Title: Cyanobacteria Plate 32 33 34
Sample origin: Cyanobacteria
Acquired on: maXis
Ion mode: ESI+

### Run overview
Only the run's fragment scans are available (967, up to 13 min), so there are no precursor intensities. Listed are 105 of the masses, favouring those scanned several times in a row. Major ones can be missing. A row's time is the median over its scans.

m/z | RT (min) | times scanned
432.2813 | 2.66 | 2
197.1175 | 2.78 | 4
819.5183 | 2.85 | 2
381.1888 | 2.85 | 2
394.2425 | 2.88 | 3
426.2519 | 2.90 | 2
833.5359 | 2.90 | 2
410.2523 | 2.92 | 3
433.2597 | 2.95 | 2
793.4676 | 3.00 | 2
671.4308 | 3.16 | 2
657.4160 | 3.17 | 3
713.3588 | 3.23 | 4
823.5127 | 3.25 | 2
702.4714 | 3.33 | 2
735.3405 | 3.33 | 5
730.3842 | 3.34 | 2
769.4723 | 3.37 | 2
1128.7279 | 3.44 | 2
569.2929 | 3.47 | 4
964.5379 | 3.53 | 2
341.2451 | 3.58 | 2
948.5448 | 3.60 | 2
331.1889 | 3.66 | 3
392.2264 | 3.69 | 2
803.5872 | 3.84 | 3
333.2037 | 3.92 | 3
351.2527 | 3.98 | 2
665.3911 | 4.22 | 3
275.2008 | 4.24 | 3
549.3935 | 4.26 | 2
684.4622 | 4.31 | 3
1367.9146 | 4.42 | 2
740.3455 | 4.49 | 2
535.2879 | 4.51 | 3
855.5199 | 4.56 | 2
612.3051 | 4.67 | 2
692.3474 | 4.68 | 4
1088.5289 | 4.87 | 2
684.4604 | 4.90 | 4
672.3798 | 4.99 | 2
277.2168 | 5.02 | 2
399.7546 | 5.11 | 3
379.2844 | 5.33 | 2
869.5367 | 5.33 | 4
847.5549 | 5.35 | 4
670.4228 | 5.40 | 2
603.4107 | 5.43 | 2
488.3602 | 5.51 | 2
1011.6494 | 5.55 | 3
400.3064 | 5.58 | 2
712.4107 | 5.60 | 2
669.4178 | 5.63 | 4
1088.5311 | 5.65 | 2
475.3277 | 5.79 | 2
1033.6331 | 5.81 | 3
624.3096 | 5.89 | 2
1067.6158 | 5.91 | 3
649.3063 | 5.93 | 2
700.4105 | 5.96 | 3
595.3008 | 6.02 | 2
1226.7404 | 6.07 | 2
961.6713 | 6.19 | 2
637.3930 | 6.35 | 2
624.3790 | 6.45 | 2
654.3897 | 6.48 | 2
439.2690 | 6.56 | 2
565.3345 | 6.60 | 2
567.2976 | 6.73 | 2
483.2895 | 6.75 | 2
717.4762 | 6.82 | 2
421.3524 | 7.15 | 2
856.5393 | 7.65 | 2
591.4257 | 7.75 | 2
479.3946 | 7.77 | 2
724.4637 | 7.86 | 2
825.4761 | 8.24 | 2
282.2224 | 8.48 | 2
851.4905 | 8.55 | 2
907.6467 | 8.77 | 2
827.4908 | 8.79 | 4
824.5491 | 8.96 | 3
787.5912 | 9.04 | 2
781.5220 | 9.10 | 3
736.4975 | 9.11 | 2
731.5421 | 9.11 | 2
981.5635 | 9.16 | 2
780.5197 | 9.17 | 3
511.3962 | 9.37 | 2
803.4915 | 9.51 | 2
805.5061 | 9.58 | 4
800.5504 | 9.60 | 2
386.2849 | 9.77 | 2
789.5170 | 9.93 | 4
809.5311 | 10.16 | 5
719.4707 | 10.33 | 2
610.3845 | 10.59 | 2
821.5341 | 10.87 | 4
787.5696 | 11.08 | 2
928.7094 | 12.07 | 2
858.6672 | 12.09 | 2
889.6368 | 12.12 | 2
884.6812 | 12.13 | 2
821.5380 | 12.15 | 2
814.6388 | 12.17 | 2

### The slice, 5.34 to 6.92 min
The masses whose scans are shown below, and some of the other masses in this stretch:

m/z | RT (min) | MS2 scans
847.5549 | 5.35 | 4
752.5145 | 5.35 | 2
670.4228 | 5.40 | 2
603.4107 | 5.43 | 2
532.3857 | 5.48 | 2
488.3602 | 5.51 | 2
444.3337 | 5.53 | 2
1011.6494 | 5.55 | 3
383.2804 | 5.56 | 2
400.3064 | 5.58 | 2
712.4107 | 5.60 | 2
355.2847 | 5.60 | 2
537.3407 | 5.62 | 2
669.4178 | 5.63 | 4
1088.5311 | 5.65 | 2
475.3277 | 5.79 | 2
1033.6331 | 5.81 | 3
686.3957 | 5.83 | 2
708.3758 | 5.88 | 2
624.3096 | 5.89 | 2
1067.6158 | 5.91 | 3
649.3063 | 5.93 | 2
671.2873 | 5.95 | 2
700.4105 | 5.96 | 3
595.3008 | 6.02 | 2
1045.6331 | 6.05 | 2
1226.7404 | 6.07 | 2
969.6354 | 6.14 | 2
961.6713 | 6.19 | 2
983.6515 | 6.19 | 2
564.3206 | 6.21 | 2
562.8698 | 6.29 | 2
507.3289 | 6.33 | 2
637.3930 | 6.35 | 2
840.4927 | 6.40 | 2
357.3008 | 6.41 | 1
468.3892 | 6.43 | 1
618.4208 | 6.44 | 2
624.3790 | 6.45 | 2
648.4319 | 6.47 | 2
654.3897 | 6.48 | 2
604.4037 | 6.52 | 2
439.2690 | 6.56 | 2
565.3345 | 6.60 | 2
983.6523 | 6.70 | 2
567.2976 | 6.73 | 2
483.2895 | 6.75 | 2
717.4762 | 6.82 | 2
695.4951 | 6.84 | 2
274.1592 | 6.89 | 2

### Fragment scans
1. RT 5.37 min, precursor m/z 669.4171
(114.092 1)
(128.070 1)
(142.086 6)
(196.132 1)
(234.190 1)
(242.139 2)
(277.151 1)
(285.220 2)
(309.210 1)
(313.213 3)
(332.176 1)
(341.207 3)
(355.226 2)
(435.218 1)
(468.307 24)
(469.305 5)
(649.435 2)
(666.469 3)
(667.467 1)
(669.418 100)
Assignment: [M+Na]+ of C34H62O11; best candidate, uncertain: Oxtoxynol-10, CC(C)(C)CC(C)(C)c1ccc(OCCOCCOCCOCCOCCOCCOCCOCCOCCOCCO)cc1. This ion alone may not settle the call.
Assigned peaks: 669.418 = C34H62NaO11+ precursor | 313.213 = C19H30NaO2+

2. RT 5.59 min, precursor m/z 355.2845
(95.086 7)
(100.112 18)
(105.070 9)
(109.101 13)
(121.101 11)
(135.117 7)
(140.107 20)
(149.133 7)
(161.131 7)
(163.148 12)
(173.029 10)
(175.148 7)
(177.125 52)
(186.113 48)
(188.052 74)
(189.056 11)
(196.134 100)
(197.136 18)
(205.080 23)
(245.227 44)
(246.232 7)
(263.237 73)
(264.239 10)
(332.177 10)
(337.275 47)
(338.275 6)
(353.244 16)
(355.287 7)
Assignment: Composition C21H39O4+; not identified further. Some main peaks are unassigned, so the spectrum may be mixed.

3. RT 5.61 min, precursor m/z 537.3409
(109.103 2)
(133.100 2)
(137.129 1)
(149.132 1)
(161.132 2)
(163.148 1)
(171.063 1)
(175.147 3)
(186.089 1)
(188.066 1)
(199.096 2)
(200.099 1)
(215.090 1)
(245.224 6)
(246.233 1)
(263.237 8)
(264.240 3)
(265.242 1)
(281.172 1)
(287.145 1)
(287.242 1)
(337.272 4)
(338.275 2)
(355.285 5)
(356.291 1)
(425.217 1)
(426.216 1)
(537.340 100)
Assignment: [M+Na]+ of C28H50O8; best candidate, uncertain: CC(C)(C)CC(C)(C)c1ccc(OCCOCCOCCOCCOCCOCCOCCO)cc1. This scan alone may not settle the call.
Chance of each structure for C28H50O8 [M+Na]+: CC(C)(C)CC(C)(C)c1ccc(OCCOCCOCCOCCOCCOCCOCCO)cc1: 0.59 | something else: 0.41
Assigned peaks: 537.340 = C28H50NaO8+ precursor | 355.285 = C21H39O4+ | 287.145 = C12H24NaO6+ | 281.172 = C14H26NaO4+ | 263.237 = C18H31O+ | 199.096 = C10H15O4+ | 175.147 = C13H19+ | 171.063 = C6H12NaO4+ | 163.148 = C12H19+ | 161.132 = C12H17+ | 149.132 = C11H17+ | 133.100 = C10H13+

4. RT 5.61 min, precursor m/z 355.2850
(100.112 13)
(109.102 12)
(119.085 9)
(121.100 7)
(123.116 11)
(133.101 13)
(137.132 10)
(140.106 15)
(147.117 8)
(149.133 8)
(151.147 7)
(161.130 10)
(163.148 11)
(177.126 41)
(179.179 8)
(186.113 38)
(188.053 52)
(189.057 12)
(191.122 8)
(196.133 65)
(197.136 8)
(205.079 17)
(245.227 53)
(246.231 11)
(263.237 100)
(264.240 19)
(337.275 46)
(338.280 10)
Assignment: Tentatively the lipid MG 18:2 (C21H38O4, [M+H]+).

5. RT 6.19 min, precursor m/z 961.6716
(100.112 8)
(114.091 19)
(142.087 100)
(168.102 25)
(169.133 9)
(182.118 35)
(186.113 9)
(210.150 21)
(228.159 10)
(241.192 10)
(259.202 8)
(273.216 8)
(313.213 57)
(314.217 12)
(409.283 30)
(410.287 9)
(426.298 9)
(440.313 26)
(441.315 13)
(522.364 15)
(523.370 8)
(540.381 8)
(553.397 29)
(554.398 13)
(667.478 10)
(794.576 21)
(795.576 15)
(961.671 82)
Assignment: By mass alone: 142.087 C7H12NO2+, 100.112 C6H14N+.

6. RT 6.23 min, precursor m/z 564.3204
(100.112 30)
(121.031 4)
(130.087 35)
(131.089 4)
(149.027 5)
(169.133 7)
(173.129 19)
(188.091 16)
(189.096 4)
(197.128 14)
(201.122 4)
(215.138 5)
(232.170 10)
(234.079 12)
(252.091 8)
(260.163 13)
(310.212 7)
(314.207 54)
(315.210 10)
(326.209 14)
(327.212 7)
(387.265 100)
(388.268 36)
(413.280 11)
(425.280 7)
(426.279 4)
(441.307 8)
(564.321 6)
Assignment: By mass alone: 130.087 C6H12NO2+, 100.112 C6H14N+.

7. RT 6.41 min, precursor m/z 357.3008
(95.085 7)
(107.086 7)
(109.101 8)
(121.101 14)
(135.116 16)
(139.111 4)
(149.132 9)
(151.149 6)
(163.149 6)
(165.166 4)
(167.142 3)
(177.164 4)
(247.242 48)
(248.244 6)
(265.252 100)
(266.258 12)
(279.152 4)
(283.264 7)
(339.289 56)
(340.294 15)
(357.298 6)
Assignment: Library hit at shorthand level: MG 18:1 | C21H40O4 | [M+H]+. The chain is known only by its carbons and double bonds. Belongs to monoacylglycerol.
Assigned peaks: 357.298 = C21H41O4+ precursor | 339.289 = C21H39O3+ | 283.264 = C18H35O2+ | 265.252 = C18H33O+ | 247.242 = C18H31+ | 177.164 = C13H21+ | 167.142 = C11H19O+ | 163.149 = C12H19+ | 151.149 = C11H19+ | 149.132 = C11H17+ | 139.111 = C9H15O+ | 135.116 = C10H15+ | 121.101 = C9H13+ | 109.101 = C8H13+ | 107.086 = C8H11+ | 95.085 = C7H11+

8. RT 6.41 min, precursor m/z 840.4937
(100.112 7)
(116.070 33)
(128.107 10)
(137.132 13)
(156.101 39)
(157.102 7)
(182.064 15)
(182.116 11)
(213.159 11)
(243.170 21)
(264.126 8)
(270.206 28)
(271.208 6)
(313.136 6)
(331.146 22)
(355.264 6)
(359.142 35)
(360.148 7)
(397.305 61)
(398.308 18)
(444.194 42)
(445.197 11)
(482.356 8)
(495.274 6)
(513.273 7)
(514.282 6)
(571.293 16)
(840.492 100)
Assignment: Likely Apratoxin A, CCC(C)C1C(=O)N2CCCC2C(=O)OC(C(C)(C)C)CC(C)CC(O)C(C)C2=NC(C=C(C)C(=O)NC(Cc3ccc(OC)cc3)C(=O)N(C)C(C)C(=O)N1C)CS2 or a close isomer (C45H69N5O8S, [M+H]+). Class: Peptidomimetics.
Assigned peaks: 840.492 = C45H70N5O8S+ precursor | 571.293 = C30H43N4O5S+ | 397.305 = C22H41N2O4+ | 355.264 = C24H35O2+ | 270.206 = C15H28NO3+ | 243.170 = C12H23N2O3+ | 213.159 = C11H21N2O2+ | 182.064 = C9H12NOS+ | 156.101 = C8H14NO2+ | 137.132 = C10H17+ | 128.107 = C7H14NO+ | 116.070 = C5H10NO2+ | 100.112 = C6H14N+

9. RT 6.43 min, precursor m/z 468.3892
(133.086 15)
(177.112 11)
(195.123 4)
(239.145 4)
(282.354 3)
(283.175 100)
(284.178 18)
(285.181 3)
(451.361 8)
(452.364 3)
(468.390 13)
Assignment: C24H54NO7+; most likely C24H50O7 as [M+NH4]+. No structure assigned.
Assigned peaks: 468.390 = C24H54NO7+ precursor | 451.361 = C24H51O7+ | 283.175 = C12H27O7+

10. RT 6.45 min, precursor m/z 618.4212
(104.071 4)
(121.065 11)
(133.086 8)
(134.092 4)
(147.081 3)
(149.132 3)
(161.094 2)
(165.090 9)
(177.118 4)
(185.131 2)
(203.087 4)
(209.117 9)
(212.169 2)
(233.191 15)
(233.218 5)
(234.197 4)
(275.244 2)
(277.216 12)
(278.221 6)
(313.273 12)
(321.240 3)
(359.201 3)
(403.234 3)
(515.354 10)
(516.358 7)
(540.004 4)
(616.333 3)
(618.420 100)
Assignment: Best ion formula, uncertain: C32H60NO10+. This scan alone may not settle the call.
Assigned peaks: 618.420 = C32H60NO10+ precursor | 403.234 = C20H35O8+ | 321.240 = C20H33O3+ | 313.273 = C19H37O3+ | 277.216 = C18H29O2+ | 233.191 = C16H25O+ | 209.117 = C12H17O3+ | 165.090 = C10H13O2+ | 149.132 = C11H17+ | 147.081 = C10H11O+ | 133.086 = C6H13O3+ | 121.065 = C8H9O+

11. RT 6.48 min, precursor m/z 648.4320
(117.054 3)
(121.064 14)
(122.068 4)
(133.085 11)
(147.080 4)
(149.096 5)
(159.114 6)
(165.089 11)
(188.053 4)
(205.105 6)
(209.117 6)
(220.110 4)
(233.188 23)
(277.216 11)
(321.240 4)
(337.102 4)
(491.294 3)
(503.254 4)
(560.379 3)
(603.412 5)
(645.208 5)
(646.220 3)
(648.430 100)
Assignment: Neutral losses: CH3NO to 603.412. By mass alone: 117.054 C5H9O3+.

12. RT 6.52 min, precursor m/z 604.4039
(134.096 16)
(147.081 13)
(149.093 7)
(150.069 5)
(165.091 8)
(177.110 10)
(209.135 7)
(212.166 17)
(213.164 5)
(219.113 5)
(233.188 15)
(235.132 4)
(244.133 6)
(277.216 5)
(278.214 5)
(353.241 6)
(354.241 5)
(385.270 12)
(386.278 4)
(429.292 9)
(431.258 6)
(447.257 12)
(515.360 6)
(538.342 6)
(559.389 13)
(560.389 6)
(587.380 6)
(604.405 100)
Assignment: Best ion formula, uncertain: C31H58NO10+. This scan alone may not settle the call.
Assigned peaks: 604.405 = C31H58NO10+ precursor | 587.380 = C31H55O10+ | 447.257 = C22H39O9+ | 354.241 = C20H34O5+• | 277.216 = C18H29O2+ | 244.133 = C15H18NO2+ | 235.132 = C14H19O3+ | 233.188 = C16H25O+ | 213.164 = C16H21+ | 212.166 = C12H22NO2+ | 165.091 = C10H13O2+ | 147.081 = C10H11O+

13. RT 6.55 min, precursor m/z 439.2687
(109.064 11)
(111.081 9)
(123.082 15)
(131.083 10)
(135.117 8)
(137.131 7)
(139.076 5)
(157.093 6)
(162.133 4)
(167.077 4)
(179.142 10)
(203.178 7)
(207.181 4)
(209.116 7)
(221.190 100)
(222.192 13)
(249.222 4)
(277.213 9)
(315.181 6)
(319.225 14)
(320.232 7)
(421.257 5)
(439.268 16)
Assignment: By mass alone: 139.076 C8H11O2+, 135.117 C10H15+, 111.081 C7H11O+.

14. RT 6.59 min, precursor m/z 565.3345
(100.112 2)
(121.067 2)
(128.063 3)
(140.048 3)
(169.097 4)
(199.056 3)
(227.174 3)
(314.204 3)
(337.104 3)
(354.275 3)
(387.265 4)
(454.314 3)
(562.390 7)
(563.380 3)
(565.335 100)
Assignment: Best ion formula, uncertain: C29H50NaO9+. This ion alone may not settle the call.

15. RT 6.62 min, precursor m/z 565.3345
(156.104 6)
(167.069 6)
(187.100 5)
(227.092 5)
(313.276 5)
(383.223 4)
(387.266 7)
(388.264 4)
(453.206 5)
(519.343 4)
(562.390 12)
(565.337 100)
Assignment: Best ion formula, uncertain: C29H50NaO9+. This ion alone may not settle the call.

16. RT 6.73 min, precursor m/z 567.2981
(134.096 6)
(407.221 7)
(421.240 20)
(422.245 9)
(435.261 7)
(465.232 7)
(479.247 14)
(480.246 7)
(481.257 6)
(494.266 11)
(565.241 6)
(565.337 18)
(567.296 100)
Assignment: C34H39N4O4+; most likely C34H38N4O4 as [M+H]+. No structure assigned. Class: Tetrapyrroles and derivatives. This scan alone may not settle the call.
Assigned peaks: 567.296 = C34H39N4O4+ precursor | 494.266 = C33H36NO3+ | 481.257 = C30H33N4O2+ | 479.247 = C30H31N4O2+ | 465.232 = C31H31NO3+• | 435.261 = C27H35N2O3+ | 421.240 = C28H29N4+ | 134.096 = C9H12N+

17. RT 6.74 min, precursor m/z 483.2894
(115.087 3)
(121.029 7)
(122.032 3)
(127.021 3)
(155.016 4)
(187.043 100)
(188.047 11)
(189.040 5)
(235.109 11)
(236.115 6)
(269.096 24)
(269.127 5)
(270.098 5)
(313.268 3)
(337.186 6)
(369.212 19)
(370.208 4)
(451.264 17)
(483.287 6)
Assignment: Neutral losses: CH4O to 451.264. Ranked ion formulas (unconfirmed): C25H43N2O5S+ 0.20.

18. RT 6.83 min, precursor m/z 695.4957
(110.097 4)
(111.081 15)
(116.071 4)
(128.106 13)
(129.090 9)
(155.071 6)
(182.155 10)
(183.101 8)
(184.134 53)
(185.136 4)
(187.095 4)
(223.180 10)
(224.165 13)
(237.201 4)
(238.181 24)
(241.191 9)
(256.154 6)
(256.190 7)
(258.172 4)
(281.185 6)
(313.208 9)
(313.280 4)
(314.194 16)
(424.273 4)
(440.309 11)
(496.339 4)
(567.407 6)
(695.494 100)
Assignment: By mass alone: 116.071 C5H10NO2+, 111.081 C7H11O+, 110.097 C7H12N+.

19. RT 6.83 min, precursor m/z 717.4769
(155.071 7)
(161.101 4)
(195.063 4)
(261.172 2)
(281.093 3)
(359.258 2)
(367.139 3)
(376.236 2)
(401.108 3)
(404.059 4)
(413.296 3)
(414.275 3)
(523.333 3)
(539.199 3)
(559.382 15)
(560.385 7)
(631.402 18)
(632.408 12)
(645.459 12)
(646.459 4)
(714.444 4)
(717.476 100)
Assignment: Best ion formula, uncertain: C39H65N4O8+. This scan alone may not settle the call.
Chance of each structure for C39H64N4O8 [M+H]+: Veraguamide E, C#CCCCC1OC(=O)C(C(C)C)N(C)C(=O)C2CCCN2C(=O)C(C(C)CC)OC(=O)C(C(C)CC)N(C)C(=O)C(C(C)CC)NC(=O)C1C: 0.24 | C#CCCCC1OC(=O)C(C(C)CC)N(C)C(=O)C2CCCN2C(=O)C(C(C)CC)OC(=O)C(C(C)CC)N(C)C(=O)C(C(C)C)NC(=O)C1C: 0.07 | something else: 0.69
Assigned peaks: 717.476 = C39H65N4O8+ precursor | 645.459 = C36H61N4O6+ | 632.408 = C38H54N3O5+ | 631.402 = C34H55N4O7+ | 414.275 = C24H36N3O3+ | 413.296 = C17H41N4O7+ | 376.236 = C24H30N3O+ | 359.258 = C23H35O3+ | 281.093 = C16H13N2O3+ | 261.172 = C14H21N4O+ | 195.063 = C8H9N3O3+• | 155.071 = C8H11O3+

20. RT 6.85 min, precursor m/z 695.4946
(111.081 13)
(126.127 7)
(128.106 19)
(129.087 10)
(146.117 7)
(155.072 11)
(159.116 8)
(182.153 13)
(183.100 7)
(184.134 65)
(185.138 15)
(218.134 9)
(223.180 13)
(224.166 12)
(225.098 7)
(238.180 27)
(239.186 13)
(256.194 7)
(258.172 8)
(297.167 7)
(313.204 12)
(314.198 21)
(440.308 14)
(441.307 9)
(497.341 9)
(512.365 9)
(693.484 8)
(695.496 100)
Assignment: By mass alone: 159.116 C12H15+, 126.127 C8H16N+.

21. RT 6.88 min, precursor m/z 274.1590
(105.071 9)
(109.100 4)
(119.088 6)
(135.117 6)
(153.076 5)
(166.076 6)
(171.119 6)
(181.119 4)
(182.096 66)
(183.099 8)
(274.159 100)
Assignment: C20H20N+; most likely C20H19N as [M+H]+. No structure assigned.
Assigned peaks: 274.159 = C20H20N+ precursor | 182.096 = C13H12N+ | 135.117 = C10H15+ | 109.100 = C8H13+ | 105.071 = C8H9+

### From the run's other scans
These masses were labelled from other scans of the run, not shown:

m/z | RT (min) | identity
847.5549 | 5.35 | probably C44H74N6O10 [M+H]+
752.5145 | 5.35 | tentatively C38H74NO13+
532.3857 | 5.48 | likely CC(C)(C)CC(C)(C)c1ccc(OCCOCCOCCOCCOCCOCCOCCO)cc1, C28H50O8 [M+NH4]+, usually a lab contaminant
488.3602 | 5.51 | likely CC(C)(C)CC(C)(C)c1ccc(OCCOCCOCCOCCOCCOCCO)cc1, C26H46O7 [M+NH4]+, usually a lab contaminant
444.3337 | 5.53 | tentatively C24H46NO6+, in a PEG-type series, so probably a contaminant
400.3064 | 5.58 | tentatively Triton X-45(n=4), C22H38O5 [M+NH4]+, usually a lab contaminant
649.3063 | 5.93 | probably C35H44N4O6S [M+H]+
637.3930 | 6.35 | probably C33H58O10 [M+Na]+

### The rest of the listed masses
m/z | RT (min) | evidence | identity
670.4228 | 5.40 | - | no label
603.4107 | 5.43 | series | likely a PEG-type polymer or detergent, in a series 44.026 Da apart in neutral mass
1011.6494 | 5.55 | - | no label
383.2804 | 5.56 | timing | probably [M+H]+ of the molecule that gives 400.3064 (tentatively Triton X-45(n=4)), usually a lab contaminant
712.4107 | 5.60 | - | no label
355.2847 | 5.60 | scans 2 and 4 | tentatively MG 18:2, C21H38O4 [M+H]+
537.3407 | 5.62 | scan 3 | tentatively CC(C)(C)CC(C)(C)c1ccc(OCCOCCOCCOCCOCCOCCOCCO)cc1, C28H50O8 [M+Na]+, usually a lab contaminant
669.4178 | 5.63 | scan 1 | tentatively Oxtoxynol-10, C34H62O11 [M+Na]+, usually a lab contaminant
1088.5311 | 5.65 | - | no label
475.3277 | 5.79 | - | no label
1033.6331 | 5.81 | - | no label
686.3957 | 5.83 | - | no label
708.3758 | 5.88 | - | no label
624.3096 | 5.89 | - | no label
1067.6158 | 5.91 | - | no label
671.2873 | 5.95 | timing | probably [M+Na]+ of the molecule that gives 649.3063 (C35H44N4O6S)
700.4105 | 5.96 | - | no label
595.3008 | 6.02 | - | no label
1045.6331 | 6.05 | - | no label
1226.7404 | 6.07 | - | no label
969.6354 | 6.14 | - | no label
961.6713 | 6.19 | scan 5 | no label
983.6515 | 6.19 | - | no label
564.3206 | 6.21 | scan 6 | no label
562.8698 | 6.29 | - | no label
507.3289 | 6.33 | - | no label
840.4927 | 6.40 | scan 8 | likely Apratoxin A or an isomer, C45H69N5O8S [M+H]+
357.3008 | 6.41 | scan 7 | putatively MG 18:1, C21H40O4 [M+H]+
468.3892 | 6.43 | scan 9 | probably C24H50O7 [M+NH4]+
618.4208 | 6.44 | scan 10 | tentatively C32H60NO10+
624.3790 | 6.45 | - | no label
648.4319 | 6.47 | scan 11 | no label
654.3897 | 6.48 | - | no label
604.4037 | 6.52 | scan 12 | tentatively C31H58NO10+
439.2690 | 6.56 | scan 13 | no label
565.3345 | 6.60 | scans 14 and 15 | tentatively C29H50NaO9+
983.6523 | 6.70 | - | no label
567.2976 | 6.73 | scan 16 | probably C34H38N4O4 [M+H]+
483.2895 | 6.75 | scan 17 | no label
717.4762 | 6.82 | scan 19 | tentatively C39H65N4O8+
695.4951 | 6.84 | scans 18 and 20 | no label
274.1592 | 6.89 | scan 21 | probably C20H19N [M+H]+

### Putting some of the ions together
- At 5.58 min, 2 masses probably come from one molecule, tentatively Triton X-45(n=4) (C22H38O5), usually a lab contaminant: 400.3064 [M+NH4]+ and 383.2804 [M+H]+.
- At 5.93 min, 2 masses probably come from one molecule, C35H44N4O6S: 649.3063 [M+H]+ and 671.2873 [M+Na]+.